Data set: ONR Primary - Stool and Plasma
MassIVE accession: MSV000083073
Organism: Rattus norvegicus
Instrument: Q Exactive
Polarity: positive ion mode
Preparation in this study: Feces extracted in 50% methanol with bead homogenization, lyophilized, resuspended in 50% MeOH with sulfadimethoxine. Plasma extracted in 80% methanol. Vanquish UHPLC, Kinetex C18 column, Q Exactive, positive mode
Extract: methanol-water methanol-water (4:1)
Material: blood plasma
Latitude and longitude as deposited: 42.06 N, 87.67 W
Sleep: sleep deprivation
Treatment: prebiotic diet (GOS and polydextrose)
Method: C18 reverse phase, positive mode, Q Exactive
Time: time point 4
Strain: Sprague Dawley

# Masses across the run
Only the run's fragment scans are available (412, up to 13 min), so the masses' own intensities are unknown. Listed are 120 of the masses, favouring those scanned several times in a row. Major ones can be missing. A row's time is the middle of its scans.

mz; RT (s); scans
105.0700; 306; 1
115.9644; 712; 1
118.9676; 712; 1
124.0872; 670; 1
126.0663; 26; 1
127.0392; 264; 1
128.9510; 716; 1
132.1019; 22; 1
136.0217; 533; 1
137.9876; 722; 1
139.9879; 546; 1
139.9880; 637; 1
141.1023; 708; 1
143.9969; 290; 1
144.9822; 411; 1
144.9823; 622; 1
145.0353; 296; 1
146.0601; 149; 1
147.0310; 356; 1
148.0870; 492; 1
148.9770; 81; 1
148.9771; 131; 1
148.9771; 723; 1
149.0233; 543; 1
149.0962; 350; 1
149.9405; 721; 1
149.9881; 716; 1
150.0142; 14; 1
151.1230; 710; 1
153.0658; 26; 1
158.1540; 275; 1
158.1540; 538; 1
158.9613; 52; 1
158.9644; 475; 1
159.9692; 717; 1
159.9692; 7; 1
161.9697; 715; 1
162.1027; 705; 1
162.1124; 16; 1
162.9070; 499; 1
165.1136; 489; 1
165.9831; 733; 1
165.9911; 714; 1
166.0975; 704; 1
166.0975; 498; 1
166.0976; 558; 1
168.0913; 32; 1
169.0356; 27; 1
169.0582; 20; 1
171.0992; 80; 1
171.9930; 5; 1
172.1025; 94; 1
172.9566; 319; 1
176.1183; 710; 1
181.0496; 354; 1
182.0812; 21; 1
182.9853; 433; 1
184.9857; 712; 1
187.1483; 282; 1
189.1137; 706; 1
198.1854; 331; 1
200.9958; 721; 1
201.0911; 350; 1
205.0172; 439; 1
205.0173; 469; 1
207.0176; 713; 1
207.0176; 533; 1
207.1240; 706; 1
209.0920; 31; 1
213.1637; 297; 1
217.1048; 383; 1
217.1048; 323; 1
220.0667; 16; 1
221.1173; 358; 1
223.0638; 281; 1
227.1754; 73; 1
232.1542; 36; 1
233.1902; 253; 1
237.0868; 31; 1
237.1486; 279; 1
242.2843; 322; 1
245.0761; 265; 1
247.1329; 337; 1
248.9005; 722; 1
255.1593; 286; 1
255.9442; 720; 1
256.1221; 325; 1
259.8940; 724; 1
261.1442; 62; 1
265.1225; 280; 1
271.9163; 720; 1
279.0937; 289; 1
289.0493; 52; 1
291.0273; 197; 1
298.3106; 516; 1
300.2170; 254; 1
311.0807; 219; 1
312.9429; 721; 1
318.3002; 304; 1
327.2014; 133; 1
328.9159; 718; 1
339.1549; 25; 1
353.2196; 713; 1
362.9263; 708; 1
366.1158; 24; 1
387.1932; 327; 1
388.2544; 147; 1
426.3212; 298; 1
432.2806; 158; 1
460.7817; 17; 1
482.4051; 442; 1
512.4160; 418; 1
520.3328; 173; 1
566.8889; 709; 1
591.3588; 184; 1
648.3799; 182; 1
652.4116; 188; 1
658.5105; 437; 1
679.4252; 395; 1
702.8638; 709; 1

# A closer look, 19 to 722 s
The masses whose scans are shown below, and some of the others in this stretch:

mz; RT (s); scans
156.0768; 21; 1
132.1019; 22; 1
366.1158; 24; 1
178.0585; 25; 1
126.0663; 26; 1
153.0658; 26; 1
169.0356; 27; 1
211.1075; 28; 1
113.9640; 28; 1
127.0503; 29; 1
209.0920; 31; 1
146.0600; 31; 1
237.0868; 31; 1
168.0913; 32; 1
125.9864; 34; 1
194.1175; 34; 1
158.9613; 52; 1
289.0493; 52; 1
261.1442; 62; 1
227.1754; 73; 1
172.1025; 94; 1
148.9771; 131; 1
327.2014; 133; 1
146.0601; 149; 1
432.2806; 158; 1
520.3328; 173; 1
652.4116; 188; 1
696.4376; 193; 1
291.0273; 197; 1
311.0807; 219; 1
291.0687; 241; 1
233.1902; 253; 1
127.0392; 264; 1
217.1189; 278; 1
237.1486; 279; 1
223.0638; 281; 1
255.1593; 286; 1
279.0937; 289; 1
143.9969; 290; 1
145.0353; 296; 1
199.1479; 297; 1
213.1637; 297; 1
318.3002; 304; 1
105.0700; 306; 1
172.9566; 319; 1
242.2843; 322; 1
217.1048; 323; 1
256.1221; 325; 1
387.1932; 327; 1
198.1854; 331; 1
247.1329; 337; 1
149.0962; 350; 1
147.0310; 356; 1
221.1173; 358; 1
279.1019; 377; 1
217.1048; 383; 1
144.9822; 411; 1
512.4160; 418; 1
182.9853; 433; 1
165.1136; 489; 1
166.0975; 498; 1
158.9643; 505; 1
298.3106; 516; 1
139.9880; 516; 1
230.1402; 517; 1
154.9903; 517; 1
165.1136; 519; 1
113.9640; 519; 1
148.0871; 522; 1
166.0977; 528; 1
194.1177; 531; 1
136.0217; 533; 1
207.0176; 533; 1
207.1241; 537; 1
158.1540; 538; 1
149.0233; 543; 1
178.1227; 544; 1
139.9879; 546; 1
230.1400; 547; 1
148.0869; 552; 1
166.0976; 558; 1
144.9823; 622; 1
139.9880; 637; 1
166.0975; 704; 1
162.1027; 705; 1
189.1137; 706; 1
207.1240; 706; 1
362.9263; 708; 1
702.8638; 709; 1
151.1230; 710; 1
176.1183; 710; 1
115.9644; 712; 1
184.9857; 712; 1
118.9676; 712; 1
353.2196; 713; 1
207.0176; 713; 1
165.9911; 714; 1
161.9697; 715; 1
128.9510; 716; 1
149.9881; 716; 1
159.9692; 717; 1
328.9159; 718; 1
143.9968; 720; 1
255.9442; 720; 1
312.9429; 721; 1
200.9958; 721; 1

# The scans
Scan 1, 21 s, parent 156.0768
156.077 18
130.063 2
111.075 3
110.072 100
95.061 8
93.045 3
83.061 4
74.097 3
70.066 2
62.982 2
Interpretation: histidine, NC(Cc1c[nH]cn1)C(=O)O; C6H9N3O2, [M+H]+. No standard was run. Class: Carboxylic acids and derivatives.
Candidates for C6H9N3O2 [M+H]+, with the chance of each: 0.91 histidine, NC(Cc1c[nH]cn1)C(=O)O; 0.09 not listed
Fragment ions: 95.061 C5H7N2+; 110.072 C5H8N3+ histidine immonium; 156.077 C6H10N3O2+ (precursor)

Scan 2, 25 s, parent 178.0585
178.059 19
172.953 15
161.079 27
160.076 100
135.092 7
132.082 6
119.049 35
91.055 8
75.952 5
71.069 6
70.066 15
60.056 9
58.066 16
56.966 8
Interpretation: Appears at about the same time as scan 1, and the two masses fit one molecule, C6H9N3O2, as [M+H]+ there and [M+Na]+ here. So this ion is probably C6H9N3NaO2+.

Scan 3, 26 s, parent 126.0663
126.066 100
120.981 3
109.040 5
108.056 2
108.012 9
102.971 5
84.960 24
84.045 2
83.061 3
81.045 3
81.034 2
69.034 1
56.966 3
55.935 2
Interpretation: C5H8N3O+; most likely C5H7N3O as [M+H]+. No structure assigned.

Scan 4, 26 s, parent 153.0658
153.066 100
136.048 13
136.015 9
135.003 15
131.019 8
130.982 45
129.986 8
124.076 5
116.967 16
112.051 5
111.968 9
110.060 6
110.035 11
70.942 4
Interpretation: Best ion formula, uncertain: C7H9N2O2+.

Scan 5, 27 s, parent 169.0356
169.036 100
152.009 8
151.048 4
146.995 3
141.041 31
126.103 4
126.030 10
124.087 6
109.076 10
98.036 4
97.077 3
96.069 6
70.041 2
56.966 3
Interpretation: [M+H]+ of C5H4N4O3, probably Uric acid, O=c1[nH]c(=O)c2[nH]c(O)nc2[nH]1. Class: Imidazopyrimidines.
Candidates for C5H4N4O3 [M+H]+, with the chance of each: 0.85 Uric acid, O=c1[nH]c(=O)c2[nH]c(O)nc2[nH]1; 0.04 2,4-dihydro-1H-pyrazolo[4,3-d]pyrimidine-3,5,7-trione, O=c1[nH]c(=O)c2[nH][nH]c(=O)c2[nH]1; 0.11 not listed
Fragment ions: 98.036 C3H4N3O+; 126.030 C4H4N3O2+; 141.041 C4H5N4O2+; 169.036 C5H5N4O3+ (precursor)

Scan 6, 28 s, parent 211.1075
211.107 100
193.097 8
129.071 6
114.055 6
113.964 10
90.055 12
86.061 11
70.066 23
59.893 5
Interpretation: C10H15N2O3+; most likely C10H14N2O3 as [M+H]+. No structure assigned. Class: Carboxylic acids and derivatives.
Candidates for C10H14N2O3 [M+H]+, with the chance of each: 0.35 Cyclic-Pro-hyp, O=C1C2CC(O)CN2C(=O)C2CCCN12; 0.08 Pelopurin A, O=C1C2CCCN2C(=O)C2(O)CCCN12; 0.57 not listed
Fragment ions: 70.066 C4H8N+; 86.061 C4H8NO+; 90.055 C3H8NO2+; 114.055 C5H8NO2+; 193.097 C10H13N2O2+; 211.107 C10H15N2O3+ (precursor)

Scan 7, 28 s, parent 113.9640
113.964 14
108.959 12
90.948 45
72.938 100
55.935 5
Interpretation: Probably not a sample metabolite as such: iron adduct ion, FeC2H4NO+.

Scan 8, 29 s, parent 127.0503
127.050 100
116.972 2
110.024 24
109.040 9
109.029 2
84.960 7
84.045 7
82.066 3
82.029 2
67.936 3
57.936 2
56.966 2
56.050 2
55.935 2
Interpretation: [M+H]+ of C5H6N2O2, probably Thymine, Cc1cnc(O)nc1O. Class: Diazines.
Candidates for C5H6N2O2 [M+H]+, with the chance of each: 0.81 Thymine, Cc1cnc(O)nc1O; 0.03 5-methyl-1,2-dihydropyridazine-3,4-dione, Cc1c[nH][nH]c(=O)c1=O; 0.16 not listed
Fragment ions: 56.050 C3H6N+; 82.029 C4H4NO+; 84.045 C4H6NO+; 109.040 C5H5N2O+; 110.024 C5H4NO2+; 127.050 C5H7N2O2+ (precursor)

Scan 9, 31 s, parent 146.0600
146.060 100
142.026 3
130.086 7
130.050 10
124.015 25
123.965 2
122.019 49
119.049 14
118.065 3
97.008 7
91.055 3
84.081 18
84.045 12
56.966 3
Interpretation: Ion formula C9H8NO+; adduct and structure open. This scan alone may not settle the call.

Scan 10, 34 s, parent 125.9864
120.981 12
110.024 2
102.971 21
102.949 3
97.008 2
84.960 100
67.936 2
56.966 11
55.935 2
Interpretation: Probably not a sample metabolite as such: calcium adduct ion, CaC3H4NO2+.

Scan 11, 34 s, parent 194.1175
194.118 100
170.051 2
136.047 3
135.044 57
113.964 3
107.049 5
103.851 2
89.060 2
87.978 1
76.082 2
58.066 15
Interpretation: Tentatively (4-carboxyphenyl)methyl-trimethylazanium, C[N+](C)(C)Cc1ccc(C(=O)O)cc1 (C11H16NO2, [M]+).
Candidates for C11H16NO2 [M]+, with the chance of each: 0.57 (4-carboxyphenyl)methyl-trimethylazanium, C[N+](C)(C)Cc1ccc(C(=O)O)cc1; 0.06 (3-carboxyphenyl)methyl-trimethylazanium, C[N+](C)(C)Cc1cccc(C(=O)O)c1; 0.37 not listed
Fragment ions: 58.066 C3H8N+; 107.049 C7H7O+; 135.044 C8H7O2+; 194.118 C11H16NO2+ (precursor)

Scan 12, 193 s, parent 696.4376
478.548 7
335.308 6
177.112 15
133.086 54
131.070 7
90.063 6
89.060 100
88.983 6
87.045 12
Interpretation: [M+NH4]+ of C30H62O16, probably HO-PEG15-OH, OCCOCCOCCOCCOCCOCCOCCOCCOCCOCCOCCOCCOCCOCCOCCO. Class: Organooxygen compounds.
Candidates for C30H62O16 [M+NH4]+, with the chance of each: 0.88 HO-PEG15-OH, OCCOCCOCCOCCOCCOCCOCCOCCOCCOCCOCCOCCOCCOCCOCCO; 0.12 not listed
Fragment ions: 87.045 C4H7O2+; 89.060 C4H9O2+ (piece *CCOCCO); 131.070 C6H11O3+; 133.086 C6H13O3+ (piece *CCOCCOCCO); 177.112 C8H17O4+ (piece *CCOCCOCCOCCO)

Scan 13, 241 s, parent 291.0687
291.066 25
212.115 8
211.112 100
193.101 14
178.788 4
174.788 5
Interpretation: Formula candidates: C15H15O4S+, score 0.79. The first would be C15H14O4S as [M+H]+. Assuming C15H15O4S+: fragment formulas: 211.112 C15H15O+, 193.101 C15H13+. Losses from the precursor: SO3 to 211.112.

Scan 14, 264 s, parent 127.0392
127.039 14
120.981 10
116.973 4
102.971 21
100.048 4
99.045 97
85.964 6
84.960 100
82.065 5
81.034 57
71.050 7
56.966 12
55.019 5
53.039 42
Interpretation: Ion formula C6H7O3+; adduct and structure open.
Fragment ions: 53.039 C4H5+; 55.019 C3H3O+; 71.050 C4H7O+; 81.034 C5H5O+; 99.045 C5H7O2+; 127.039 C6H7O3+ (precursor)

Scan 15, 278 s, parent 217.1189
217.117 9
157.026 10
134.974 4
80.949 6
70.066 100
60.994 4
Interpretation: Tentatively prolylthreonine, CC(O)C(NC(=O)C1CCCN1)C(=O)O or a related isomer (C9H16N2O4, [M+H]+). Class: Carboxylic acids and derivatives. This scan alone may not settle the call.
Fragment ions: 70.066 C4H8N+; 217.117 C9H17N2O4+ (precursor)

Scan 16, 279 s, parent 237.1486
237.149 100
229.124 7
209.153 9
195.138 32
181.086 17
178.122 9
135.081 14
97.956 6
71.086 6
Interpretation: Ion formula C14H21O3+; adduct and structure open. This scan alone may not settle the call.
Fragment ions: 71.086 C5H11+; 135.081 C9H11O+; 181.086 C10H13O3+; 195.138 C12H19O2+; 209.153 C13H21O2+; 237.149 C14H21O3+ (precursor)

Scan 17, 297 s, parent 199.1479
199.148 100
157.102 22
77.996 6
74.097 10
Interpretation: Best ion formula, uncertain: C15H19+.
Fragment ions: 157.102 C12H13+; 199.148 C15H19+ (precursor)

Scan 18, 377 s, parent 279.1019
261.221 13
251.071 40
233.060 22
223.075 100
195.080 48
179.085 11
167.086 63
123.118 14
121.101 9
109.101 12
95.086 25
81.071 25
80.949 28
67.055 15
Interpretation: C18H15O3+; most likely C18H14O3 as [M+H]+. No structure assigned.
Candidates, with the chance of each: 0.49 2-ethoxy-3-phenylnaphthalene-1,4-dione, CCOC1=C(c2ccccc2)C(=O)c2ccccc2C1=O as [M+H]+; 0.07 2-ethoxy-6-phenylnaphthalene-1,4-dione, CCOC1=CC(=O)c2cc(-c3ccccc3)ccc2C1=O as [M+H]+; 0.04 ethyl 2-[3-(2-hydroxyphenyl)prop-2-enoyl]benzoate, CCOC(=O)c1ccccc1C(=O)C=Cc1ccccc1O as [M+H-H2O]+; 0.03 CCOC1=C(c2ccccc2)C(=O)C(=O)c2ccccc21 as [M+H]+ (in silico); 0.37 not listed
Fragment ions: 67.055 C5H7+; 81.071 C6H9+; 167.086 C13H11+; 179.085 C14H11+; 195.080 C14H11O+; 223.075 C15H11O2+; 233.060 C16H9O2+; 251.071 C16H11O3+

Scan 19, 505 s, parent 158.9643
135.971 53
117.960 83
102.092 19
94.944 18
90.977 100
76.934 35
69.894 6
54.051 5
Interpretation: Likely salt cluster ion.

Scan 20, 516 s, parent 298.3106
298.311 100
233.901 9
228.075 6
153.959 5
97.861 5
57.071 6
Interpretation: Best ion formula, uncertain: C19H40NO+.

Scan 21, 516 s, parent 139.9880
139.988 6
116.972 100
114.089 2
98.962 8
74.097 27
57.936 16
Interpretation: Likely inorganic or metal-containing ion.

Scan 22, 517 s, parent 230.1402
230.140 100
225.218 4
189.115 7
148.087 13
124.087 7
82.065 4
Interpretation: Ion formula C12H16N5+; adduct and structure open. Class: Diazines. This scan alone may not settle the call.
Fragment ions: 82.065 C5H8N+; 124.087 C6H10N3+; 148.087 C8H10N3+; 230.140 C12H16N5+ (precursor)

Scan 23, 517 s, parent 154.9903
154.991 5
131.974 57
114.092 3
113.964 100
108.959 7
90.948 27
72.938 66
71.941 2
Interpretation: Likely inorganic or metal-containing ion.

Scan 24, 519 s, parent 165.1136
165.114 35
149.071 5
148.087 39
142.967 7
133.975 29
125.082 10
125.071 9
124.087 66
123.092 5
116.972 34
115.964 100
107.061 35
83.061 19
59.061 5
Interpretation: Best ion formula, uncertain: C8H13N4+.
Fragment ions: 59.061 C2H7N2+; 83.061 C4H7N2+; 107.061 C6H7N2+; 123.092 C7H11N2+; 124.087 C6H10N3+; 125.082 C5H9N4+; 148.087 C8H10N3+; 165.114 C8H13N4+ (precursor)

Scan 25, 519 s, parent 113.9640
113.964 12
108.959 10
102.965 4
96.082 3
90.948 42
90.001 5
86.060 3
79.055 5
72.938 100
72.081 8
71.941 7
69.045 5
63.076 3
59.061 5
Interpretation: Probably not a sample metabolite as such: iron adduct ion, FeC2H4NO+.

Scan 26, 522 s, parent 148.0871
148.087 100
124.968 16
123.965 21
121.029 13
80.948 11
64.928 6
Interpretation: Best ion formula, uncertain: C8H10N3+. This scan alone may not settle the call.

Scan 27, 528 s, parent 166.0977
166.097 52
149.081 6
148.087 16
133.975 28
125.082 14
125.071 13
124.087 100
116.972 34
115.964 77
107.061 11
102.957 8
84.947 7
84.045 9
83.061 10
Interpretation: Ion formula C8H12N3O+; adduct and structure open. This scan alone may not settle the call.

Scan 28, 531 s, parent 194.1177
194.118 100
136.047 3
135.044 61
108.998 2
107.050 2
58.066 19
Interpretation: Tentatively (4-carboxyphenyl)methyl-trimethylazanium, C[N+](C)(C)Cc1ccc(C(=O)O)cc1 (C11H16NO2, [M]+).
Candidates for C11H16NO2 [M]+, with the chance of each: 0.58 (4-carboxyphenyl)methyl-trimethylazanium, C[N+](C)(C)Cc1ccc(C(=O)O)cc1; 0.06 (3-carboxyphenyl)methyl-trimethylazanium, C[N+](C)(C)Cc1cccc(C(=O)O)c1; 0.36 not listed
Fragment ions: 58.066 C3H8N+; 135.044 C8H7O2+; 194.118 C11H16NO2+ (precursor)

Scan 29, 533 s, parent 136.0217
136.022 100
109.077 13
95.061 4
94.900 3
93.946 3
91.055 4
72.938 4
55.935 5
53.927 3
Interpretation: Unknown.

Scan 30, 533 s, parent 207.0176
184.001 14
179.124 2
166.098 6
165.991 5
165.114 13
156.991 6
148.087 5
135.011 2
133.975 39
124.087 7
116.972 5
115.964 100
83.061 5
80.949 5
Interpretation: No annotation.

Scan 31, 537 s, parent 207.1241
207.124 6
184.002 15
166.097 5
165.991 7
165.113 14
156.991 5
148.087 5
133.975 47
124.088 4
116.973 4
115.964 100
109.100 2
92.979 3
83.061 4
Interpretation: Ion formula C10H15N4O+; adduct and structure open. Another ion of the same compound would help confirm this. Much of the strong signal is not assigned to this ion.

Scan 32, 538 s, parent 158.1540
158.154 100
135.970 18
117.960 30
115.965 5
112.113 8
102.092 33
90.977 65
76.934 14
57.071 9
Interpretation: C9H20NO+; most likely C9H19NO as [M+H]+. No structure assigned.

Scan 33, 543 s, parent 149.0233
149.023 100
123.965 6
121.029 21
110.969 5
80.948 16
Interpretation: Ion formula C8H5O3+; adduct and structure open.

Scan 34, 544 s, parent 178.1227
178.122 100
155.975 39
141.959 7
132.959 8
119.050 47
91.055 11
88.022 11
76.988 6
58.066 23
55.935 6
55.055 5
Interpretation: Ion formula C11H16NO+; adduct and structure open.

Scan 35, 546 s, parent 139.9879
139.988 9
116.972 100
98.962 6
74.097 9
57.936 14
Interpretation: Probably not a sample metabolite as such: nickel adduct ion, NiC4H6N2+.

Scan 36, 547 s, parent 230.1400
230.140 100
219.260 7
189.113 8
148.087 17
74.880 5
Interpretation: Best ion formula, uncertain: C12H16N5+.
Fragment ions: 148.087 C8H10N3+; 189.113 C10H13N4+; 230.140 C12H16N5+ (precursor)

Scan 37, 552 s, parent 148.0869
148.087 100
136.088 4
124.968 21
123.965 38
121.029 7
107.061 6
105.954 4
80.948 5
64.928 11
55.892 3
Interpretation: Best ion formula, uncertain: C8H10N3+.

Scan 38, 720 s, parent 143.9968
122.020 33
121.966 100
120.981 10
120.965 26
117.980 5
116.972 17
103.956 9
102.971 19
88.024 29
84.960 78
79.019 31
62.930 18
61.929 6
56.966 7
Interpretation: Likely inorganic or metal-containing ion. This scan alone may not settle the call.

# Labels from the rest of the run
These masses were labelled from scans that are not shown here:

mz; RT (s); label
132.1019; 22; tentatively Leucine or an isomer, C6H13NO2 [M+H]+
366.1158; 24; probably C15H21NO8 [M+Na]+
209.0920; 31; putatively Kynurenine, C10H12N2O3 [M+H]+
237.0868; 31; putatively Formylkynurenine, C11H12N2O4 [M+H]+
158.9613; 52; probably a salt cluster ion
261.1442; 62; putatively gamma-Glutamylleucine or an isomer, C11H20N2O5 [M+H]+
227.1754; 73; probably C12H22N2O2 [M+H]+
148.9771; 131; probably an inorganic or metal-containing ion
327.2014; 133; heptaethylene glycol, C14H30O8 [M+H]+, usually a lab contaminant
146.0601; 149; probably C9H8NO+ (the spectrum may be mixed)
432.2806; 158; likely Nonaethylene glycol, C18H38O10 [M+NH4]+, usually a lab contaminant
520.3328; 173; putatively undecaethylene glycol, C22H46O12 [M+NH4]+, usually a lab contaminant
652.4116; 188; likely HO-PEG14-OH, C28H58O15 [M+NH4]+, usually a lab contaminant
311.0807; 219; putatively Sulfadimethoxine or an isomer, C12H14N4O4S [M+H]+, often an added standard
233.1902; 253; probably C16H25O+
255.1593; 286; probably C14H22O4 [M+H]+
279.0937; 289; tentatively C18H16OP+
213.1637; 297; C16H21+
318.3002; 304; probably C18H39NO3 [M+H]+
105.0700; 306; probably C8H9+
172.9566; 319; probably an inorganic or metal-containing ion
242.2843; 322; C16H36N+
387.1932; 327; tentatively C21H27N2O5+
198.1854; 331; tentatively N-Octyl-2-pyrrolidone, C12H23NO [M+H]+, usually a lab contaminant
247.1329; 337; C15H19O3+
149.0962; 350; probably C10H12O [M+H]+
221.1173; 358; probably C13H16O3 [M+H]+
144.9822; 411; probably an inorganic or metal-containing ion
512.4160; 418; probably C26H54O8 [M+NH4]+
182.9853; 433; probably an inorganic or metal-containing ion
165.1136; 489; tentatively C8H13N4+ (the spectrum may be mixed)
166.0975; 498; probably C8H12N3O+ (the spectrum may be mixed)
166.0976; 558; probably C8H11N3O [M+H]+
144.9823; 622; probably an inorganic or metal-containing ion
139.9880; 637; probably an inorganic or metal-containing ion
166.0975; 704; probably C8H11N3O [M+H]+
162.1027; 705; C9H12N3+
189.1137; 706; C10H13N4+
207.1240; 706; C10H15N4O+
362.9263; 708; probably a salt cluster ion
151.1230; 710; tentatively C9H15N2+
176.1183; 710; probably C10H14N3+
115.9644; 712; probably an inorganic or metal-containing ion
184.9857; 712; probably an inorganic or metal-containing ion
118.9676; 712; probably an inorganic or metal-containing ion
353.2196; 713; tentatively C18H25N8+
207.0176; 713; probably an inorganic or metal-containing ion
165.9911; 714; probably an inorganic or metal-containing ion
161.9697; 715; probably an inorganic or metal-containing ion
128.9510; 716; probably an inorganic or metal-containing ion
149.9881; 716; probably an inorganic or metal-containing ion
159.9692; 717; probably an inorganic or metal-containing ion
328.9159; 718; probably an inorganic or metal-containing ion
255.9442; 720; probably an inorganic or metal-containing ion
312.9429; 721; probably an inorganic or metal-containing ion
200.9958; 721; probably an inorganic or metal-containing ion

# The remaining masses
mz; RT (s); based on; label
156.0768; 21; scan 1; histidine, C6H9N3O2 [M+H]+
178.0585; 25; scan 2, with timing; probably [M+Na]+ of the molecule that gives 156.0768 (histidine)
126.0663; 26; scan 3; probably C5H7N3O [M+H]+
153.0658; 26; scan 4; tentatively C7H9N2O2+
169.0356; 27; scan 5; likely Uric acid, C5H4N4O3 [M+H]+
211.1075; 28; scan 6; probably C10H14N2O3 [M+H]+
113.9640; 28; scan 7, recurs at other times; probably an iron adduct ion (perhaps background, or a peak's tail)
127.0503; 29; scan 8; likely Thymine, C5H6N2O2 [M+H]+
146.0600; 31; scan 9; probably C9H8NO+
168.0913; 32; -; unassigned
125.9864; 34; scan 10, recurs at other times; probably a calcium adduct ion (perhaps background, or a peak's tail)
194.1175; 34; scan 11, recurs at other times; tentatively (4-carboxyphenyl)methyl-trimethylazanium, C11H16NO2 [M]+, usually a lab contaminant (perhaps background, or a peak's tail)
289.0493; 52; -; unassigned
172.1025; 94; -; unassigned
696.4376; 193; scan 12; likely HO-PEG15-OH, C30H62O16 [M+NH4]+, usually a lab contaminant
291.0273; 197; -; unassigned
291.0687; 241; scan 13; unassigned
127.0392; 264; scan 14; C6H7O3+
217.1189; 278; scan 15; tentatively prolylthreonine or an isomer, C9H16N2O4 [M+H]+
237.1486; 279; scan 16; probably C14H21O3+
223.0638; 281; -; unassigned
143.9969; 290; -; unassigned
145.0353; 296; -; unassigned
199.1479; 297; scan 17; tentatively C15H19+
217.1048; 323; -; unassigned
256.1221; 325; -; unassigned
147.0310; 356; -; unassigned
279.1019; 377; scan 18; probably C18H14O3 [M+H]+
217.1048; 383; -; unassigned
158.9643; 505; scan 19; probably a salt cluster ion
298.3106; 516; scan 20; tentatively C19H40NO+
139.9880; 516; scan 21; probably an inorganic or metal-containing ion
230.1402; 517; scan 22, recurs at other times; probably C12H16N5+ (perhaps background, or a peak's tail)
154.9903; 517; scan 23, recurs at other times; probably an inorganic or metal-containing ion (perhaps background, or a peak's tail)
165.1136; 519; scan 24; tentatively C8H13N4+
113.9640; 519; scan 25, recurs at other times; probably an iron adduct ion (perhaps background, or a peak's tail)
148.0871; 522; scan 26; tentatively C8H10N3+
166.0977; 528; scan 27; probably C8H12N3O+
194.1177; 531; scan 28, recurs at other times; tentatively (4-carboxyphenyl)methyl-trimethylazanium, C11H16NO2 [M]+, usually a lab contaminant (perhaps background, or a peak's tail)
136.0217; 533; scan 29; unassigned
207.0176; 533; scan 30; unassigned
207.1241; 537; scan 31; probably C10H15N4O+ (the spectrum may be mixed)
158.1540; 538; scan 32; probably C9H19NO [M+H]+
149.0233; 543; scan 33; probably C8H5O3+
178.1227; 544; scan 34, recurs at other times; probably C11H16NO+ (perhaps background, or a peak's tail)
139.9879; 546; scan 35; probably a nickel adduct ion
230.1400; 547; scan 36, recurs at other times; tentatively C12H16N5+ (perhaps background, or a peak's tail)
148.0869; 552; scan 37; tentatively C8H10N3+
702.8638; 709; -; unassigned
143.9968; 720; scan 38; probably an inorganic or metal-containing ion

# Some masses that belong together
- At 21 s, 2 masses probably come from one molecule, histidine (C6H9N3O2): 156.0768 [M+H]+ and 178.0585 [M+Na]+.